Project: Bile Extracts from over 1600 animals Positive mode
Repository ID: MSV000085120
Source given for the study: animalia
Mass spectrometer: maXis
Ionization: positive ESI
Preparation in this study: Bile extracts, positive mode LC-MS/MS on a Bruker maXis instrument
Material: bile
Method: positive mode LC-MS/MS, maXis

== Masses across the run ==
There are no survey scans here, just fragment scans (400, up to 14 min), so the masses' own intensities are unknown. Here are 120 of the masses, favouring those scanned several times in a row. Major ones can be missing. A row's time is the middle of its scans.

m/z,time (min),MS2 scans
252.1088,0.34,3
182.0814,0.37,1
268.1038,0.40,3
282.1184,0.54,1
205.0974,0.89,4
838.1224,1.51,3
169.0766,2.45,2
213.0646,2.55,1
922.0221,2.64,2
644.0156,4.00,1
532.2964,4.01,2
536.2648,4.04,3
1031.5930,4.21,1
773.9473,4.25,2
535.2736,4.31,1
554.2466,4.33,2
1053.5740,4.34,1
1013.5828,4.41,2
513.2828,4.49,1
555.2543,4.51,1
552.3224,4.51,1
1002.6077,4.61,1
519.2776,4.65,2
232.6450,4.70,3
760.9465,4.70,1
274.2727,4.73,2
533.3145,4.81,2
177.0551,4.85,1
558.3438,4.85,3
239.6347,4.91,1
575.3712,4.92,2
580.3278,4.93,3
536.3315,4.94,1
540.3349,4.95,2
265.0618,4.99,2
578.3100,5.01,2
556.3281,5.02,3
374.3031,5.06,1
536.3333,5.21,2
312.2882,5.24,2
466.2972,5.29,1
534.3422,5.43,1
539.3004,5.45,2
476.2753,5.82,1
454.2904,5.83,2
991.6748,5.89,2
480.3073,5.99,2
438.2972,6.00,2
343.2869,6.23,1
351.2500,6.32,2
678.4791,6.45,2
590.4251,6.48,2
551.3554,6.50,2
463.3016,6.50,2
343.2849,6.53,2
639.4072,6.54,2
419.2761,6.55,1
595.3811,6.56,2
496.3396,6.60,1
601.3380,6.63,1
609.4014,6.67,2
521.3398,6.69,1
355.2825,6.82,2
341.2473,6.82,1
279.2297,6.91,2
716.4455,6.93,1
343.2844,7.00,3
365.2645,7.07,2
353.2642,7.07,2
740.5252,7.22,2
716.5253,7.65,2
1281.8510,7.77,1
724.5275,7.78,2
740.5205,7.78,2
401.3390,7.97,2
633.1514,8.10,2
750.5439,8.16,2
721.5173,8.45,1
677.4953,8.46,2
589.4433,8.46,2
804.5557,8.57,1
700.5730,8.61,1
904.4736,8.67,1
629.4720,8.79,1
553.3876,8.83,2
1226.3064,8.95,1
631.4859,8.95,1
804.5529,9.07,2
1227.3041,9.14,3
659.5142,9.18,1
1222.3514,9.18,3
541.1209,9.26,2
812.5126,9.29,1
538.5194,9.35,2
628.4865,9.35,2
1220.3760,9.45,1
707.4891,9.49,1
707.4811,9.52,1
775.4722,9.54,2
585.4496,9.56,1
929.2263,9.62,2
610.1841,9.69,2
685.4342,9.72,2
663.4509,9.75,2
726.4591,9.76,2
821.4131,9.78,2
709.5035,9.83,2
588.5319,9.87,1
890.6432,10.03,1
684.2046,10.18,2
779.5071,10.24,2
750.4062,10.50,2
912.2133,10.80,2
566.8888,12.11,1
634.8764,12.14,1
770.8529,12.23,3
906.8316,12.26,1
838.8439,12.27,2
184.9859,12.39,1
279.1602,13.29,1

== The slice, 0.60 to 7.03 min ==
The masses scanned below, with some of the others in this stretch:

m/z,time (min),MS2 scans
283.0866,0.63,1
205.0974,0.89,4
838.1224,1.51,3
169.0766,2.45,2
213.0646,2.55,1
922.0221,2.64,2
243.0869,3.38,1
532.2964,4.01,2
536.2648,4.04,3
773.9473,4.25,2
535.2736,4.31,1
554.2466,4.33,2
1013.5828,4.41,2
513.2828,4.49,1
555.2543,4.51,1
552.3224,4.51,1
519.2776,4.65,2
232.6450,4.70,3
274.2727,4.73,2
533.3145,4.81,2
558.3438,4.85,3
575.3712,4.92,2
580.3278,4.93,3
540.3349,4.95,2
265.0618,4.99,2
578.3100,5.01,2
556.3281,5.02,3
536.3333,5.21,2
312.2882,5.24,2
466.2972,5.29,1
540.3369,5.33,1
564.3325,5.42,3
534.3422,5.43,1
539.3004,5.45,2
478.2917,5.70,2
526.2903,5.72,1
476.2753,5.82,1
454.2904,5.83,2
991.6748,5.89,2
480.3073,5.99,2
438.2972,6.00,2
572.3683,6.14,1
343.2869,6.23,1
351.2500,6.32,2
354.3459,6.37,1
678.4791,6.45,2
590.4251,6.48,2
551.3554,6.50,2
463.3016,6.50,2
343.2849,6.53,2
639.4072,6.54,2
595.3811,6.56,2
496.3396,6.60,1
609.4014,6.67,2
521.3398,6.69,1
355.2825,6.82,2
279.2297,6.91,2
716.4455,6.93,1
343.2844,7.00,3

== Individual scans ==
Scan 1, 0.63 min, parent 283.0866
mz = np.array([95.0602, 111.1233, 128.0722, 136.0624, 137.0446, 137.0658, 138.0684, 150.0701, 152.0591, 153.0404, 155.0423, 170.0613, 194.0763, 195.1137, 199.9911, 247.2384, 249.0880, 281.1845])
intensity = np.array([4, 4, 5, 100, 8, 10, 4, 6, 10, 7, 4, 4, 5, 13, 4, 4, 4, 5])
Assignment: Formula candidates: C11H15N4O3S+ 0.11.

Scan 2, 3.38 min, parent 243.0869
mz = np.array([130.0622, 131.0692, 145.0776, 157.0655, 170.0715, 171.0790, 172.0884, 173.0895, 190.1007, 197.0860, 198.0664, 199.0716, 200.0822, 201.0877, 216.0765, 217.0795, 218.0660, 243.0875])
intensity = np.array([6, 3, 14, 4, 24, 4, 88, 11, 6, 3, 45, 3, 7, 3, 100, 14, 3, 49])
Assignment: C12H10N4O2, seen as [M+H]+. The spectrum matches lumichrome, Cc1cc2nc3[nH]c(=O)[nH]c(=O)c3nc2cc1C (MSI level 2). Belongs to Pteridines and derivatives.
Fragment ions:
243.0875 C12H11N4O2+ (precursor)
216.0765 C11H10N3O2+
200.0822 C11H10N3O+
198.0664 C11H8N3O+
172.0884 C10H10N3+
170.0715 C10H8N3+
145.0776 C9H9N2+

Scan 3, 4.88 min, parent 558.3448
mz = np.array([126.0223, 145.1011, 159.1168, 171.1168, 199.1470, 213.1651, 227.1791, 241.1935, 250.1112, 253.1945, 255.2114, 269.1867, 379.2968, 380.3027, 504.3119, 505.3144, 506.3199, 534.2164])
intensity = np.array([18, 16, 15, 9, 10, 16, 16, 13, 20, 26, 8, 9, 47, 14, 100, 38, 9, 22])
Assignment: Ion C29H52NO7S+, likely [M+H]+ of C29H51NO7S; structure open. Likely class: Steroids and steroid derivatives.
Candidates for C29H51NO7S [M+H]+, with the chance of each:
CC(CCCC(C)C1CCC2C3C(O)CC4CC(O)CCC4(C)C3CC(O)C12C)C(=O)NCCS(=O)(=O)O, p=0.44
not listed, p=0.56
Fragment ions:
504.3119 C29H46NO4S+
379.2968 C27H39O+
253.1945 C19H25+
250.1112 C10H20NO4S+
241.1935 C18H25+
227.1791 C17H23+
199.1470 C15H19+
171.1168 C13H15+
159.1168 C12H15+
145.1011 C11H13+
126.0223 C2H8NO3S+

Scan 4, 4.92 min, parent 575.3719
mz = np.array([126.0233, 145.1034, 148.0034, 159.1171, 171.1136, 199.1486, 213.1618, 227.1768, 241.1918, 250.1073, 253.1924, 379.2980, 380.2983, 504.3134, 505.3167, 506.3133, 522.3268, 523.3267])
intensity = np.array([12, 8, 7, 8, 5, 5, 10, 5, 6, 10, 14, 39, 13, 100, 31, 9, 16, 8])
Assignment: Comes out with scan 3, and the two masses fit one molecule, C29H51NO7S, as [M+H]+ there and [M+NH4]+ here. So this ion is probably C29H55N2O7S+.
Candidates for C29H51NO7S [M+NH4]+, with the chance of each:
CC(CCCC(C)C1CCC2C3C(O)CC4CC(O)CCC4(C)C3CC(O)C12C)C(=O)NCCS(=O)(=O)O, p=0.47
not listed, p=0.53
Fragment ions:
523.3267 C28H47N2O5S+
522.3268 C29H48NO5S+
506.3133 C25H48NO7S+
504.3134 C29H46NO4S+
250.1073 C13H16NO4+
241.1918 C13H25N2O2+
227.1768 C12H23N2O2+
199.1486 C15H19+
171.1136 C8H15N2O2+
159.1171 C12H15+
145.1034 C8H17S+
126.0233 C2H8NO3S+

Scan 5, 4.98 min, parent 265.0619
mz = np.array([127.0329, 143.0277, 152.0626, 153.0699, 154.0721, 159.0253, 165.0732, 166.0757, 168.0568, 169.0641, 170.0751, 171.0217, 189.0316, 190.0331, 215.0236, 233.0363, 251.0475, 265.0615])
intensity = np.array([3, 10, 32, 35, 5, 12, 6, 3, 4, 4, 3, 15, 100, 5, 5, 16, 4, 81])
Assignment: Tentatively methyl diphenyl phosphate, COP(=O)(Oc1ccccc1)Oc1ccccc1 (C13H13O4P, [M+H]+).
Candidates for C13H13O4P [M+H]+, with the chance of each:
methyl diphenyl phosphate, COP(=O)(Oc1ccccc1)Oc1ccccc1, p=0.70
not listed, p=0.30
Fragment ions:
265.0615 C13H14O4P+ (precursor)
251.0475 C12H12O4P+
233.0363 C12H10O3P+
189.0316 C7H10O4P+
171.0217 C7H8O3P+
153.0699 C12H9+

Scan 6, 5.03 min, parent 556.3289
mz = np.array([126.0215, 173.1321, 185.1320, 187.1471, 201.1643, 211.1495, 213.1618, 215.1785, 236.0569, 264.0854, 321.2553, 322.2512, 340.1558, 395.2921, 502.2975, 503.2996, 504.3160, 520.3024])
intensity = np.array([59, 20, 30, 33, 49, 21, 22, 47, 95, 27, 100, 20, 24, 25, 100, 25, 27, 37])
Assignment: Ion formula C29H50NO7S+; adduct and structure open. Likely class: Steroids and steroid derivatives.
Fragment ions:
502.2975 C29H44NO4S+
395.2921 C27H39O2+
215.1785 C16H23+
213.1618 C16H21+
201.1643 C15H21+
187.1471 C14H19+
185.1320 C14H17+
173.1321 C13H17+
126.0215 C2H8NO3S+

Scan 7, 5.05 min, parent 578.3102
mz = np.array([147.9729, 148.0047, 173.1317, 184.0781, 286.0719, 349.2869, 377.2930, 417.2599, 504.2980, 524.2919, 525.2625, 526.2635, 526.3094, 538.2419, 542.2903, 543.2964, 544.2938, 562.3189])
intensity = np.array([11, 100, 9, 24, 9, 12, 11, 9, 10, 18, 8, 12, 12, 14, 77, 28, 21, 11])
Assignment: Ion C29H49NNaO7S+, likely [M+Na]+ of C29H49NO7S; structure open. Likely class: Steroids and steroid derivatives.

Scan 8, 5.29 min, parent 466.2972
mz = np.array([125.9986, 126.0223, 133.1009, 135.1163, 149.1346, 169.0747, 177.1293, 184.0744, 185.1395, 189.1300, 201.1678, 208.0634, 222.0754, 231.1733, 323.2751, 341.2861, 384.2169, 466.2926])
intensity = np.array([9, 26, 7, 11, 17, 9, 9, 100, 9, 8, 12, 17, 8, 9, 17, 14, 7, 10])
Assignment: Formula candidates: C26H44NO4S+ 0.59. Under C26H44NO4S+: peaks explained: 384.2169 C20H34NO4S+, 231.1733 C16H23O+, 222.0754 C11H12NO4+, 208.0634 C7H14NO4S+, 201.1678 C12H25S+, 189.1300 C10H21OS+, 149.1346 C11H17+, 135.1163 C10H15+, 133.1009 C10H13+, 126.0223 C2H8NO3S+.

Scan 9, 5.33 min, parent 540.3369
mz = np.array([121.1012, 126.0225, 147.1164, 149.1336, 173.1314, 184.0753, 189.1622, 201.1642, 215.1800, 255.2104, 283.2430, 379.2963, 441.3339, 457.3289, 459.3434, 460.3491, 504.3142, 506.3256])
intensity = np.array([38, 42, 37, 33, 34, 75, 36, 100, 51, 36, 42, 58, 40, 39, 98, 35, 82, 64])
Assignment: Neutral losses: 2 H2O to 504.3142. By mass alone: 149.1336 C11H17+. Formula candidates: C29H50NO6S+ 0.14. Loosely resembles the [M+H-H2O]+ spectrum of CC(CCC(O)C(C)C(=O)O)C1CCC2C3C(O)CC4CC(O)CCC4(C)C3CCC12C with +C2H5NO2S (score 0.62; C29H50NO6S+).

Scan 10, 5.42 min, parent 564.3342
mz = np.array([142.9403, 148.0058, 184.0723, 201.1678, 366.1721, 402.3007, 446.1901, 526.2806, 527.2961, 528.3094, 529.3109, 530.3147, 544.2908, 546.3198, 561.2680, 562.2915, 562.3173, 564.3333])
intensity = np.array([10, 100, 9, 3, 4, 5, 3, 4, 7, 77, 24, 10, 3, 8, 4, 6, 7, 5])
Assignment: Ion C29H51NNaO6S+, likely [M+Na]+ of C29H51NO6S; structure open. Likely class: Steroids and steroid derivatives.
Fragment ions:
564.3333 C29H51NNaO6S+ (precursor)
546.3198 C29H49NNaO5S+
142.9403 C2NaO4S+

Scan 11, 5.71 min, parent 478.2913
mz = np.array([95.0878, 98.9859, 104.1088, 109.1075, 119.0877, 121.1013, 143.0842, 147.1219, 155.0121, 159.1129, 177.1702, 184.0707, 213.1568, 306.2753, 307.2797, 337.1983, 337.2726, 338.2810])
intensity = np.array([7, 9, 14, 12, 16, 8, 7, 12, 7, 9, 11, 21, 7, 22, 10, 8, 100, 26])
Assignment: Ion formula C23H45NO7P+; adduct and structure open. Likely class: Glycerophospholipids.
Fragment ions:
338.2810 C17H41NO3P+
337.2726 C21H37O3+
143.0842 C11H11+
121.1013 C9H13+
104.1088 C5H14NO+
98.9859 H4O4P+

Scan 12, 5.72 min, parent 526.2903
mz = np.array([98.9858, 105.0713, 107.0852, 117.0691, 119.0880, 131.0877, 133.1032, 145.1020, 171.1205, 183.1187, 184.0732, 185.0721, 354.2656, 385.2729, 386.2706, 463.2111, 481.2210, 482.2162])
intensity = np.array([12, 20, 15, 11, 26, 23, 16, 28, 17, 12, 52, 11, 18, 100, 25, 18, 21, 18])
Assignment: Best ion formula, uncertain: C27H45NO7P+. Likely class: Glycerophospholipids.
Fragment ions:
354.2656 C20H36NO4+
183.1187 C14H15+
145.1020 C11H13+
133.1032 C10H13+
117.0691 C9H9+
107.0852 C8H11+
105.0713 C8H9+
98.9858 H4O4P+

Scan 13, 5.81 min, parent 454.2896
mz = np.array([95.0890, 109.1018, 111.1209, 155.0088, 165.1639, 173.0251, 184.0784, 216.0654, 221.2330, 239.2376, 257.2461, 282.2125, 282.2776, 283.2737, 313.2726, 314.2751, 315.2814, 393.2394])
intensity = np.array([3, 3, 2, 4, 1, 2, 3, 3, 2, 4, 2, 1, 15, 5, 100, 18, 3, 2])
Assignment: Fragments are those of a lysophosphatidylethanolamine. Mass fits LPE 16:0, C21H44NO7P, as [M+H]+. Branching and the place of the chain on the backbone are not determined.
Fragment ions:
313.2726 C19H37O3+
282.2776 C18H36NO+
155.0088 C3H8O5P+

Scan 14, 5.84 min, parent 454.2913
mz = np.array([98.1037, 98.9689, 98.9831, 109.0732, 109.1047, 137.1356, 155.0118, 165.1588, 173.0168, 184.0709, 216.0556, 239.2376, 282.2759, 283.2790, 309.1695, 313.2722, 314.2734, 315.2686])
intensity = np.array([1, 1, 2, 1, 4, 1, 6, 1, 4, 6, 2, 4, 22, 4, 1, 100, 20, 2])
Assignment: Ion formula C21H45NO7P+; adduct and structure open. Likely class: Glycerophospholipids.
Fragment ions:
313.2722 C19H37O3+
239.2376 C16H31O+

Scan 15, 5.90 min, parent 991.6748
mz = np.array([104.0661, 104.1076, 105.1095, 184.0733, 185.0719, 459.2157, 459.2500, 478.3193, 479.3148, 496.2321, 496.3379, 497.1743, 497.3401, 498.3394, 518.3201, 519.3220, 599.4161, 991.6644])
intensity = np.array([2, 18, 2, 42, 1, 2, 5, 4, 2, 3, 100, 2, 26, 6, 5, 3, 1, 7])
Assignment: Ion formula C48H101N2O14P2+; adduct and structure open. Likely class: Glycerophospholipids.
Fragment ions:
991.6644 C48H101N2O14P2+ (precursor)
104.1076 C5H14NO+

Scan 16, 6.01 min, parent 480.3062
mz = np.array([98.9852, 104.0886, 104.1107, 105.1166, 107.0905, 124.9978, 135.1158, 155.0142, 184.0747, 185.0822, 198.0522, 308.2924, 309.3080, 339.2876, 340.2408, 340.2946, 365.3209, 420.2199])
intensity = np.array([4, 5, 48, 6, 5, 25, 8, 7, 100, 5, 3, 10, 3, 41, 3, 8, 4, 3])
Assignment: Ion formula C23H47NO7P+; adduct and structure open. Likely class: Glycerophospholipids.
Fragment ions:
339.2876 C21H39O3+
308.2924 C20H38NO+
185.0822 C9H13O4+
135.1158 C10H15+
98.9852 H4O4P+

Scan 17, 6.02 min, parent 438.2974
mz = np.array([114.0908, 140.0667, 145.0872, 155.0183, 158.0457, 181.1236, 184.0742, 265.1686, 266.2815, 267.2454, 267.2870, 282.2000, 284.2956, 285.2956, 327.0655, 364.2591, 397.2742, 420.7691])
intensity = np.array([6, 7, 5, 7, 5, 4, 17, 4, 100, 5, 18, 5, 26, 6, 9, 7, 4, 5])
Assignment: Ion C21H45NO6P+, likely [M+H]+ of C21H44NO6P; structure open. Likely class: Glycerophospholipids.
Fragment ions:
397.2742 C19H42O6P+
364.2591 C18H39NO4P+
284.2956 C18H38NO+
266.2815 C18H36N+
181.1236 C11H17O2+
145.0872 C7H13O3+
114.0908 C6H12NO+

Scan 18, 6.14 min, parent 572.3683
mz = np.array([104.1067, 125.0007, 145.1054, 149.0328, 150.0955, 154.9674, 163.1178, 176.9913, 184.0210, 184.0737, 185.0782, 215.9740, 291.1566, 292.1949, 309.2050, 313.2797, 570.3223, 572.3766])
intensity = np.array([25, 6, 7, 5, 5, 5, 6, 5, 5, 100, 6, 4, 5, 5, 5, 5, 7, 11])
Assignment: lysophosphatidylcholine; LPC 22:4; C30H54NO7P; [M+H]+.
Fragment ions:
572.3766 C30H55NO7P+ (precursor)
309.2050 C18H29O4+
291.1566 C17H23O4+
125.0007 C2H6O4P+
104.1067 C5H14NO+

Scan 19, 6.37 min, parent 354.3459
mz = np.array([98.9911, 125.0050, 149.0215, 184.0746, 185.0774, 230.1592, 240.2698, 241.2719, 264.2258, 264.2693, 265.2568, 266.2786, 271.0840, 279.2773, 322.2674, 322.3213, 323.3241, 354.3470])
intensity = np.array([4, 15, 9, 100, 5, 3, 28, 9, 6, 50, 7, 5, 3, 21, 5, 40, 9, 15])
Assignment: Neutral losses: CH4O to 322.3213. Formula candidates: C21H44N3O+ 0.10.

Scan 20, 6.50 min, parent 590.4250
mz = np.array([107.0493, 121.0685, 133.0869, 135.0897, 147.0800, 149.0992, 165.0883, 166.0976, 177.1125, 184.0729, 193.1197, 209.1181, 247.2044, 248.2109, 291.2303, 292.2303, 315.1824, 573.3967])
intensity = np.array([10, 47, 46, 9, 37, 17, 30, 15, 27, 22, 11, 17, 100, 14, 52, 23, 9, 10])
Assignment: Ion formula C31H60NO9+; adduct and structure open.
Fragment ions:
573.3967 C31H57O9+
315.1824 C16H27O6+
292.2303 C18H30NO2+
291.2303 C19H31O2+
247.2044 C17H27O+
209.1181 C12H17O3+
147.0800 C10H11O+
107.0493 C7H7O+

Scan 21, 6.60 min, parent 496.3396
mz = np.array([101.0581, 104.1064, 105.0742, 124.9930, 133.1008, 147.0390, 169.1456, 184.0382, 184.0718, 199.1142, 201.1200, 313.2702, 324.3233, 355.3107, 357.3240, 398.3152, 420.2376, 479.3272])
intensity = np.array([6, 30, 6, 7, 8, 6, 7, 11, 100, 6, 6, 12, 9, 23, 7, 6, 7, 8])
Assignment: LPC 16:0, C24H50NO7P, [M+H]+; lysophosphatidylcholine by its class-specific fragments.
Fragment ions:
324.3233 C21H42NO+
199.1142 C14H15O+
133.1008 C10H13+
104.1064 C5H14NO+
101.0581 C5H9O2+

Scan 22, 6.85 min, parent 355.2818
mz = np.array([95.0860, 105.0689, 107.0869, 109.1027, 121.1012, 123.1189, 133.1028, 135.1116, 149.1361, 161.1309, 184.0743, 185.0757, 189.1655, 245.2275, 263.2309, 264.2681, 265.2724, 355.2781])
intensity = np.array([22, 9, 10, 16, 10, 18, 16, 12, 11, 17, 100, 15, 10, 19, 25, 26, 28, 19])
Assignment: By mass alone: 135.1116 C5H15N2O2+, 123.1189 C9H15+, 109.1027 C8H13+, 107.0869 C8H11+.

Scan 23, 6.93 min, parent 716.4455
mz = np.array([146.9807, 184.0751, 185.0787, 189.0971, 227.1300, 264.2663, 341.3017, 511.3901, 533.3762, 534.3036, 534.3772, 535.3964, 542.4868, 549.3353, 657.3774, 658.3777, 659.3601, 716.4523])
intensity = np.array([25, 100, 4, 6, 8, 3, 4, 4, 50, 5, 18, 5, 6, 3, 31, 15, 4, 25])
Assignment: Ion formula C35H68NNaO10P+; adduct and structure open. This ion alone may not settle the call.
Fragment ions:
716.4523 C35H68NNaO10P+ (precursor)
658.3777 C31H58NNaO10P+
657.3774 C32H59NaO10P+
227.1300 C12H19O4+
146.9807 C2H5NaO4P+

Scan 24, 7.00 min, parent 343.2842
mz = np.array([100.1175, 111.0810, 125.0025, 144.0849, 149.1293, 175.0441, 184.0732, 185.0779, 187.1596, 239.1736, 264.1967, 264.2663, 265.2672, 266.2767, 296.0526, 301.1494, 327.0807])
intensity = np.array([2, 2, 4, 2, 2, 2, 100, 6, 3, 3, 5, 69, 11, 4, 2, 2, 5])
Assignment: Formula candidates: C21H35N4+ 0.08.

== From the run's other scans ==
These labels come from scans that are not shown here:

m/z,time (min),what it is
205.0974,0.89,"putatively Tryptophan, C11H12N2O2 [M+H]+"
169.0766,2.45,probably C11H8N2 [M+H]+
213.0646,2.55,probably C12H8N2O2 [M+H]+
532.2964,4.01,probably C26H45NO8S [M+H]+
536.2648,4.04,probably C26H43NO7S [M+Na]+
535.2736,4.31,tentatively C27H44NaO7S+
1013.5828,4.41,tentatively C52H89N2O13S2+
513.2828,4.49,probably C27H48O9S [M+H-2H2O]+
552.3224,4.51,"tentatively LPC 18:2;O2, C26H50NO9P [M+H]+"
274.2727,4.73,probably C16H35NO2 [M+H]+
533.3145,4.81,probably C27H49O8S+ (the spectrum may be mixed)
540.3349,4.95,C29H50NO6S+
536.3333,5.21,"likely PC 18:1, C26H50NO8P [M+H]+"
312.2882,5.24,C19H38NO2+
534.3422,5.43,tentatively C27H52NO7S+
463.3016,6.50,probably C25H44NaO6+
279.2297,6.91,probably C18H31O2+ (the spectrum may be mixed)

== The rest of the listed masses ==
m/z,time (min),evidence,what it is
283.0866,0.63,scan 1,no label
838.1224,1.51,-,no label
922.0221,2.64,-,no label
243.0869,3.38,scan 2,"putatively lumichrome, C12H10N4O2 [M+H]+"
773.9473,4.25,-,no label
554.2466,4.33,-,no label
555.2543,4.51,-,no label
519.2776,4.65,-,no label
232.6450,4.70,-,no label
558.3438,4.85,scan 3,probably C29H51NO7S [M+H]+
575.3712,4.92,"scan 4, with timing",probably [M+NH4]+ of the molecule that gives 558.3438 (C29H51NO7S)
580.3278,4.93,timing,probably [M+Na]+ of the molecule that gives 558.3438 (C29H51NO7S)
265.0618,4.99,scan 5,"tentatively methyl diphenyl phosphate, C13H13O4P [M+H]+, usually a lab contaminant"
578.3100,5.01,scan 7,probably C29H49NO7S [M+Na]+
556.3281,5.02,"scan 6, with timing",probably [M+H]+ of the molecule that gives 578.3100 (C29H49NO7S)
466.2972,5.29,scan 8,no label
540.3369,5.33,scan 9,no label
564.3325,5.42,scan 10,probably C29H51NO6S [M+Na]+
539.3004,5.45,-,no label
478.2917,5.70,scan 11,C23H45NO7P+
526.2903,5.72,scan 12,tentatively C27H45NO7P+
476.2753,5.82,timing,probably [M+Na]+ of the molecule that gives 454.2904 (LPE 16:0)
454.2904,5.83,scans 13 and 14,"LPE 16:0, C21H44NO7P [M+H]+"
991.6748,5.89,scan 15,C48H101N2O14P2+
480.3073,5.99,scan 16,C23H47NO7P+
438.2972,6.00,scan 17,probably C21H44NO6P [M+H]+
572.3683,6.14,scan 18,"LPC 22:4, C30H54NO7P [M+H]+"
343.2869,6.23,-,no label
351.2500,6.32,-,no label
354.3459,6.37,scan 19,no label
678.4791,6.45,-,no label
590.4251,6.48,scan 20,C31H60NO9+
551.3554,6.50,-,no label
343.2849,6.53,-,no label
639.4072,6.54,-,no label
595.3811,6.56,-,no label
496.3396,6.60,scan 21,"LPC 16:0, C24H50NO7P [M+H]+"
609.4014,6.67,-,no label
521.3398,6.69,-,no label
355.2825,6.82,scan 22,no label
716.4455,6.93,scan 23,probably C35H68NNaO10P+
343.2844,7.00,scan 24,no label

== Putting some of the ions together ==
- At 4.85 min, 3 masses probably come from one molecule, C29H51NO7S: 558.3438 [M+H]+, 580.3278 [M+Na]+ and 575.3712 [M+NH4]+.
- At 5.01 min, 2 masses probably come from one molecule, C29H49NO7S: 578.3100 [M+Na]+ and 556.3281 [M+H]+.
- At 5.83 min, 2 masses probably come from one molecule, LPE 16:0 (C21H44NO7P): 454.2904 [M+H]+ and 476.2753 [M+Na]+.